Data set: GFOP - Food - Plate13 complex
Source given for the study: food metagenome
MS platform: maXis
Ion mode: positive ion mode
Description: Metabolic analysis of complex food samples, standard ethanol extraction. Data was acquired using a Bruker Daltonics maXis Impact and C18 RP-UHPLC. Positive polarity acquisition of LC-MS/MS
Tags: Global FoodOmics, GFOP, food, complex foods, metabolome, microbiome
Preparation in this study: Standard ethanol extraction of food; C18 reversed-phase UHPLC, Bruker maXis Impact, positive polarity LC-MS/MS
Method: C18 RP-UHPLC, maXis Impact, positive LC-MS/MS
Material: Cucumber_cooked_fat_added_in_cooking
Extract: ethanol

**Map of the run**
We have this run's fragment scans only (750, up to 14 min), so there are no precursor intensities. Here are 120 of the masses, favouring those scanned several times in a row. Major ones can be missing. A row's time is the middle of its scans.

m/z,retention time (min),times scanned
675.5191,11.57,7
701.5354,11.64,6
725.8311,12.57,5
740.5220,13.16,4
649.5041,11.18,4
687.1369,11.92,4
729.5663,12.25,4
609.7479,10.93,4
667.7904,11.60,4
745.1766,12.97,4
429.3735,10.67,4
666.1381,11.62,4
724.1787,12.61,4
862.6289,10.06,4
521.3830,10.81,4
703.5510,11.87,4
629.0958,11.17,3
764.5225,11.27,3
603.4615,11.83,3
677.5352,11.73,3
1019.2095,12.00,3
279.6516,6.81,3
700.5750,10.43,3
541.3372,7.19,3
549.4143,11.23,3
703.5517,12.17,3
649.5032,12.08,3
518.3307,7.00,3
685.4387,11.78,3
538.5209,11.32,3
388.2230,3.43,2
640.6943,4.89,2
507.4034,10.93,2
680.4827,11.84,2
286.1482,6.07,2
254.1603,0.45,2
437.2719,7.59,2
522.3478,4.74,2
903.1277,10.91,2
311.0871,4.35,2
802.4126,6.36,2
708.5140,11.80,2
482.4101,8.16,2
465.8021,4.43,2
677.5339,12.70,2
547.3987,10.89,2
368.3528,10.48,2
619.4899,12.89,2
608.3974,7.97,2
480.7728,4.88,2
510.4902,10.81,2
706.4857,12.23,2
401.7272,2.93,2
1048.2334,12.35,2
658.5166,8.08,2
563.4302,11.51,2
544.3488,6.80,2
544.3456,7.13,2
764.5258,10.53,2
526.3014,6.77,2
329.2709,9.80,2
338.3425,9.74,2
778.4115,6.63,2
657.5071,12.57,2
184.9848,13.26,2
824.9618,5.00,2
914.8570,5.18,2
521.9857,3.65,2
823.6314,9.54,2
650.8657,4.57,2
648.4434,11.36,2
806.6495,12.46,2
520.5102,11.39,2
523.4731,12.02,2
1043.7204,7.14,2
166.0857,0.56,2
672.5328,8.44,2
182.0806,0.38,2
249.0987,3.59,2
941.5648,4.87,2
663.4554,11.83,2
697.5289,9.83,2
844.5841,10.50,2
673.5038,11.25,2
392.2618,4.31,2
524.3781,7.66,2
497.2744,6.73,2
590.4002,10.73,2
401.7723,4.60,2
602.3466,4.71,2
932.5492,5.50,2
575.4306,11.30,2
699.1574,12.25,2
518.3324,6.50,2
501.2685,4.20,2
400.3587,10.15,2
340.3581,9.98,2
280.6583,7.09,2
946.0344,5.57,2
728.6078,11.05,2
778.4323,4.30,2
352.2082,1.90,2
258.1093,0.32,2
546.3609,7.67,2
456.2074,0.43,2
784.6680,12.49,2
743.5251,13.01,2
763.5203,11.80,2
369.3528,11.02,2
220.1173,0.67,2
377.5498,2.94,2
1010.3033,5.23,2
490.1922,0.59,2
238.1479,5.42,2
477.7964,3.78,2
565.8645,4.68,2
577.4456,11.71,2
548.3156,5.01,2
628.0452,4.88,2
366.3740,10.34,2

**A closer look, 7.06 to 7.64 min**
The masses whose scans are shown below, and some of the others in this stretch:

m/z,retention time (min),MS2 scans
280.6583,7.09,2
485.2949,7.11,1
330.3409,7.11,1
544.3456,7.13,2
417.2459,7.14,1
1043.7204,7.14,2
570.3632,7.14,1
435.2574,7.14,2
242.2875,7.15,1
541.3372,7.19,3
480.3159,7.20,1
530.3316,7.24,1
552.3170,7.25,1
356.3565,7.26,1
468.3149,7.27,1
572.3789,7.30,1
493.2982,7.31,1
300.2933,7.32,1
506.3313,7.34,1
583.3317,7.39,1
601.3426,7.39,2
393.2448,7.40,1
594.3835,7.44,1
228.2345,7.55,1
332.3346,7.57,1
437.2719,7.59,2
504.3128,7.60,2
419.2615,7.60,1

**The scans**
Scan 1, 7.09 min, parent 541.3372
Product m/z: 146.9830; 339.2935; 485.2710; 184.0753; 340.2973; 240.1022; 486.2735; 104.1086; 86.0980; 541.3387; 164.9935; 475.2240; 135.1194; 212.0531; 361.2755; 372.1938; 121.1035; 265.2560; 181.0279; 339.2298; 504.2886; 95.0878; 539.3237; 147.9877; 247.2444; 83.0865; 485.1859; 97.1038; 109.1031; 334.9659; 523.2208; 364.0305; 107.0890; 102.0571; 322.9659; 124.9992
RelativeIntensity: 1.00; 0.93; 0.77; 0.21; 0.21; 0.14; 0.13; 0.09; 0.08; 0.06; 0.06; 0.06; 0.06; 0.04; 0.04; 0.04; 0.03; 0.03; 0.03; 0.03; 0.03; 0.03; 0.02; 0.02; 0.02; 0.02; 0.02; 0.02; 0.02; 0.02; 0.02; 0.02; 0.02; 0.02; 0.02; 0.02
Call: Neutral losses: C4H8 to 485.2710. Fragments with one fitting formula: 104.1086 C5H14NO+, 86.0980 C5H12N+.

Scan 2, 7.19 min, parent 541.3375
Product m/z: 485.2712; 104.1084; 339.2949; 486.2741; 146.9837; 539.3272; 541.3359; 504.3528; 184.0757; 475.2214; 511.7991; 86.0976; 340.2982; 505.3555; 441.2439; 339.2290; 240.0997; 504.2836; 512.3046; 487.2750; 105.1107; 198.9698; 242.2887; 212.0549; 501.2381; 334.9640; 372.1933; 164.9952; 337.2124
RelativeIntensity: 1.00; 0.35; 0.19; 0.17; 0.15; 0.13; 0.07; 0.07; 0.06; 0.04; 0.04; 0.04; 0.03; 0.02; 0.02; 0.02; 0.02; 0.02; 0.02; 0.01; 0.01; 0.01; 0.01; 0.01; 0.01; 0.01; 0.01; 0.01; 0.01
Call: Neutral losses: C4H8 to 485.2712. Fragments with one fitting formula: 104.1084 C5H14NO+.

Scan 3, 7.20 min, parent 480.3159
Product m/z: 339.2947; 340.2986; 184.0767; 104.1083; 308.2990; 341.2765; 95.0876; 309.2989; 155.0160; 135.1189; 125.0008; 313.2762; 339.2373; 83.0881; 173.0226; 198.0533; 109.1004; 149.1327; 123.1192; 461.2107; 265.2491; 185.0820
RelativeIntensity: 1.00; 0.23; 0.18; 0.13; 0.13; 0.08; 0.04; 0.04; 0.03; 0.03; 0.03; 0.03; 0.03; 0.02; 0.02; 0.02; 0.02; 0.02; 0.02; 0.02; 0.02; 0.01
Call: Neutral losses: C2H8NO4P to 339.2947. Fragments with one fitting formula: 104.1083 C5H14NO+.

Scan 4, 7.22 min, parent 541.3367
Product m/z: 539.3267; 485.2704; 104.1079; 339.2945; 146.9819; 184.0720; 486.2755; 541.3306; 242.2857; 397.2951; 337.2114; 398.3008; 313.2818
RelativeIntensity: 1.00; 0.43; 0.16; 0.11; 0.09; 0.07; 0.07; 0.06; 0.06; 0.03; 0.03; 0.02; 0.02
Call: Neutral losses: C4H8 to 485.2704. Fragments with one fitting formula: 104.1079 C5H14NO+.

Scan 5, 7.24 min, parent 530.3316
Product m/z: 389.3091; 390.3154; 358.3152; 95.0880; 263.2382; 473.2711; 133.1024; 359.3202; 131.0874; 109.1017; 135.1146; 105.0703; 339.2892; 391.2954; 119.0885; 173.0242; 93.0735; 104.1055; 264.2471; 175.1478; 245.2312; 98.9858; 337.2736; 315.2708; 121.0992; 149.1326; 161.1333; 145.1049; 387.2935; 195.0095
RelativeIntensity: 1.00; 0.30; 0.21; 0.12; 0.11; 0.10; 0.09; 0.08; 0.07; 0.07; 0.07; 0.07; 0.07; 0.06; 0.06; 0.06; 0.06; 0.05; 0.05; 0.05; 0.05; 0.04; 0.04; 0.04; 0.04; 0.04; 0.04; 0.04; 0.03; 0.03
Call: Ion formula probably C27H49NO7P+. A better scan would help confirm this. Estimated probability 0.82.
Fragment ions:
  98.9858: H4O4P+
  104.1055: C5H14NO+
  105.0703: C8H9+
  109.1017: C8H13+
  131.0874: C10H11+
  133.1024: C10H13+
  175.1478: C13H19+
  263.2382: C18H31O+
  315.2708: C22H35O+
  337.2736: C21H37O3+
  339.2892: C21H39O3+
  389.3091: C25H41O3+
  391.2954: C21H44O4P+
  473.2711: C24H42O7P+

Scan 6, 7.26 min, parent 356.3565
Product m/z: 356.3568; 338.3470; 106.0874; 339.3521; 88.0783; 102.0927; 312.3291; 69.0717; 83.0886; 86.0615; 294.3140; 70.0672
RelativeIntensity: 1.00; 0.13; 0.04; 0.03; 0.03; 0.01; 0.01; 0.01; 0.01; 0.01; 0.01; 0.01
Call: Neutral losses: H2O to 338.3470. Fragments with one fitting formula: 106.0874 C4H12NO2+, 86.0615 C4H8NO+, 69.0717 C5H9+.

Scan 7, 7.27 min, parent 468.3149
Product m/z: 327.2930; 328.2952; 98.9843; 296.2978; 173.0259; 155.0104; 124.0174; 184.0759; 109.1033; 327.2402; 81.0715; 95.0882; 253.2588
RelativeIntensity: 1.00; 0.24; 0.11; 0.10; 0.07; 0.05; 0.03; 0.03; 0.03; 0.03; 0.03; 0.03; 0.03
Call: The ion is C22H47NO7P+. Estimated probability 1.00. Class: Glycerophospholipids.
Fragment ions:
  98.9843: H4O4P+
  155.0104: C3H8O5P+
  296.2978: C19H38NO+
  327.2930: C20H39O3+

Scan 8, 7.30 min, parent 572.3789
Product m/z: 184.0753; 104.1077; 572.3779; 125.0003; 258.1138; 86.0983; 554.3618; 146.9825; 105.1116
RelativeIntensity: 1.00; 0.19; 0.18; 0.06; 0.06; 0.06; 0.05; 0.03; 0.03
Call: Likely the lipid LPC 22:4 (C30H54NO7P, [M+H]+). A better scan would help confirm this. Estimated probability 0.83.
Fragment ions:
  86.0983: C5H12N+
  104.1077: C5H14NO+
  125.0003: C2H6O4P+
  258.1138: C15H16NO3+
  554.3618: C30H53NO6P+
  572.3779: C30H55NO7P+ precursor

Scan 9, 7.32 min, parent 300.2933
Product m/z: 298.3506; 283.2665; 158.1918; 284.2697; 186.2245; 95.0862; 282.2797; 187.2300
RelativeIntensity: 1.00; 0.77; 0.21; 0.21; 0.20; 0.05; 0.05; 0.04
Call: The ion is C18H38NO2+.

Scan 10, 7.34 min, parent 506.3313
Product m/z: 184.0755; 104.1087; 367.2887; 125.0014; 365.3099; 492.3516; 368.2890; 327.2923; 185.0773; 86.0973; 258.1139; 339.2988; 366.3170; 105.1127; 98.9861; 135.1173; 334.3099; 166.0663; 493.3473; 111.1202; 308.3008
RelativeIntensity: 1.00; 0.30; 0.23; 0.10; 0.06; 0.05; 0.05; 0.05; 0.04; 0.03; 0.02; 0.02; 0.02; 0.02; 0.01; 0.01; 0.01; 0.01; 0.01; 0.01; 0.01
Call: The ion is C25H49NO7P+. Estimated probability 0.99.
Fragment ions:
  104.1087: C5H14NO+
  125.0014: C2H6O4P+
  367.2887: C22H39O4+
  368.2890: C18H43NO4P+

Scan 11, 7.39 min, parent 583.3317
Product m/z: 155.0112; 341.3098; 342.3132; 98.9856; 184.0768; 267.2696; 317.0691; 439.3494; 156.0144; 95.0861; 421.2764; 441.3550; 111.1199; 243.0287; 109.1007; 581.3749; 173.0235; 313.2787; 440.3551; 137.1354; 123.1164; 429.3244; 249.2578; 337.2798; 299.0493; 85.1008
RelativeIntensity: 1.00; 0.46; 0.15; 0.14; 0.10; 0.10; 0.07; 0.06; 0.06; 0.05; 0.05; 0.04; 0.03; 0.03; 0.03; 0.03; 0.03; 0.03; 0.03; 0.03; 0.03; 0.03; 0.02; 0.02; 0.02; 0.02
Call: Tentatively the lipid LPI 18:0 (C27H53O12P, [M+H-H2O]+). A better scan would help confirm this. Estimated probability 0.65.
Fragment ions:
  95.0861: C7H11+
  98.9856: H4O4P+
  267.2696: C18H35O+

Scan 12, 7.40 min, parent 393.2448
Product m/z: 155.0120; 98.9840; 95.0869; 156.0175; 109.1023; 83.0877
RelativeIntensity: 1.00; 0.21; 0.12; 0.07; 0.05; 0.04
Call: The ion is C19H38O6P+.

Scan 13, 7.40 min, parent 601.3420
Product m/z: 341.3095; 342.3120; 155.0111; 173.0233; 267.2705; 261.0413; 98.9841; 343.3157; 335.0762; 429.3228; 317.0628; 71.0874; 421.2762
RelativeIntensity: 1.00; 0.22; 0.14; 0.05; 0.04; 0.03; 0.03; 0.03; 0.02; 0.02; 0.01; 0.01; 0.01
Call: Comes out with scan 11, and the two masses fit one molecule, C27H53O12P, as [M+H-H2O]+ there and [M+H]+ here. The ion is then C27H54O12P+.

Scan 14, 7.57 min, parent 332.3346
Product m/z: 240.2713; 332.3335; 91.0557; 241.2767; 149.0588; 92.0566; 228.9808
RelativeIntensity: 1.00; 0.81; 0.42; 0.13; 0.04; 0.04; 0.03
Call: [M]+ of C23H42N: Benzyl-dimethyl-tetradecylammonium, CCCCCCCCCCCCCC[N+](C)(C)Cc1ccccc1, or an isomer much like it. Estimated probability 0.97. Class: Benzene and substituted derivatives.
Fragment ions:
  91.0557: C7H7+
  240.2713: C16H34N+
  332.3335: C23H42N+ precursor

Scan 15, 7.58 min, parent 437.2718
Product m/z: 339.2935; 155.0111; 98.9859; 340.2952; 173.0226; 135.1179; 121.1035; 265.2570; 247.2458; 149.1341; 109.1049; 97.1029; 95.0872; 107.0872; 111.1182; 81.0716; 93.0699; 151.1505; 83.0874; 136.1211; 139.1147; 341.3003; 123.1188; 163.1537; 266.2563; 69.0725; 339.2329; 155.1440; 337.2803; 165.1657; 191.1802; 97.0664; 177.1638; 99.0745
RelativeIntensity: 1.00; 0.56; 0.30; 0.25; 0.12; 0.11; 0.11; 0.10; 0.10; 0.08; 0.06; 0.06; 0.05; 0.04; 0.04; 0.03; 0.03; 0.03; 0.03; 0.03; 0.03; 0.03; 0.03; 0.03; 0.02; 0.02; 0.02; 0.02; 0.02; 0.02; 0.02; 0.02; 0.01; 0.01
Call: Ion C21H42O7P+, likely [M+H]+ of C21H41O7P; structure open. Estimated probability 1.00.
Fragment ions:
  95.0872: C7H11+
  97.1029: C7H13+
  98.9859: H4O4P+
  107.0872: C8H11+
  111.1182: C8H15+
  135.1179: C10H15+
  149.1341: C11H17+
  339.2935: C21H39O3+

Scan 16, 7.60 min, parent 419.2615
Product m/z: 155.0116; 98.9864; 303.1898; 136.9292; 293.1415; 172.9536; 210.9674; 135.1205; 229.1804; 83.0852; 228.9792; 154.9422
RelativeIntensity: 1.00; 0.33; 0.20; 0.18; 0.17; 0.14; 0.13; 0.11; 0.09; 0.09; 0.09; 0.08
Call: Ion formula probably C21H40O6P+. Another ion of the same compound would help confirm this.

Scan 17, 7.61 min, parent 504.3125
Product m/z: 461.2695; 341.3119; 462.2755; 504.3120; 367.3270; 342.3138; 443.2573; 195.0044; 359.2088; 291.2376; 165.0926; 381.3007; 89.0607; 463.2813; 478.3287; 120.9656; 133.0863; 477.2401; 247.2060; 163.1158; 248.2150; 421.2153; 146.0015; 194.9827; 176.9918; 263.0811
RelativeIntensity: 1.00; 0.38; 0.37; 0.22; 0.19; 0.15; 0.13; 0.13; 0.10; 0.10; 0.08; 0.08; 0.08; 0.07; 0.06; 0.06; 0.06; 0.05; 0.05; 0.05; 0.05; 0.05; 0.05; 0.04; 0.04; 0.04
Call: The ion is C23H48NNaO7P+. A better scan would help confirm this.

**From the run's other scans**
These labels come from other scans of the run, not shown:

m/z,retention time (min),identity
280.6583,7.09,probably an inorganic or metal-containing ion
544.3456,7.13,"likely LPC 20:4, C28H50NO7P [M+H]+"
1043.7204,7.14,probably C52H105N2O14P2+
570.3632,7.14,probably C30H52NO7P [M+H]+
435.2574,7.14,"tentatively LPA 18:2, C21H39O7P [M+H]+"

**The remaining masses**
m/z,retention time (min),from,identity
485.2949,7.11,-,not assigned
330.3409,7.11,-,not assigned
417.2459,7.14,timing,probably [M+H-H2O]+ of the molecule that gives 435.2574 (tentatively LPA 18:2)
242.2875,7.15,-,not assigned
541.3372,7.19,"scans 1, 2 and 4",not assigned
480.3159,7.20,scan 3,not assigned
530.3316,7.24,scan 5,tentatively C27H49NO7P+
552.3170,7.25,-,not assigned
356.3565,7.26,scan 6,not assigned
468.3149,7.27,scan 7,C22H47NO7P+
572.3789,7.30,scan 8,"likely LPC 22:4, C30H54NO7P [M+H]+"
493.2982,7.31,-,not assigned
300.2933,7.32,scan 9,probably C18H38NO2+
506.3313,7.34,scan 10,C25H49NO7P+
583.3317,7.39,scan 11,"tentatively LPI 18:0, C27H53O12P [M+H-H2O]+"
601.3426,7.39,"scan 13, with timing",probably [M+H]+ of the molecule that gives 583.3317 (tentatively LPI 18:0)
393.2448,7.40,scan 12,probably C19H38O6P+
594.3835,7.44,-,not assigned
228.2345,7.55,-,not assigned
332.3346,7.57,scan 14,"Benzyl-dimethyl-tetradecylammonium or an isomer, C23H42N [M]+, usually a lab contaminant"
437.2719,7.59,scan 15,probably C21H41O7P [M+H]+
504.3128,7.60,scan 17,probably C23H48NNaO7P+
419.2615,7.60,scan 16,tentatively C21H40O6P+

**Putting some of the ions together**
- At 7.14 min, 2 masses probably come from one molecule, tentatively LPA 18:2 (C21H39O7P): 435.2574 [M+H]+ and 417.2459 [M+H-H2O]+.
- At 7.39 min, 2 masses probably come from one molecule, tentatively LPI 18:0 (C27H53O12P): 583.3317 [M+H-H2O]+ and 601.3426 [M+H]+.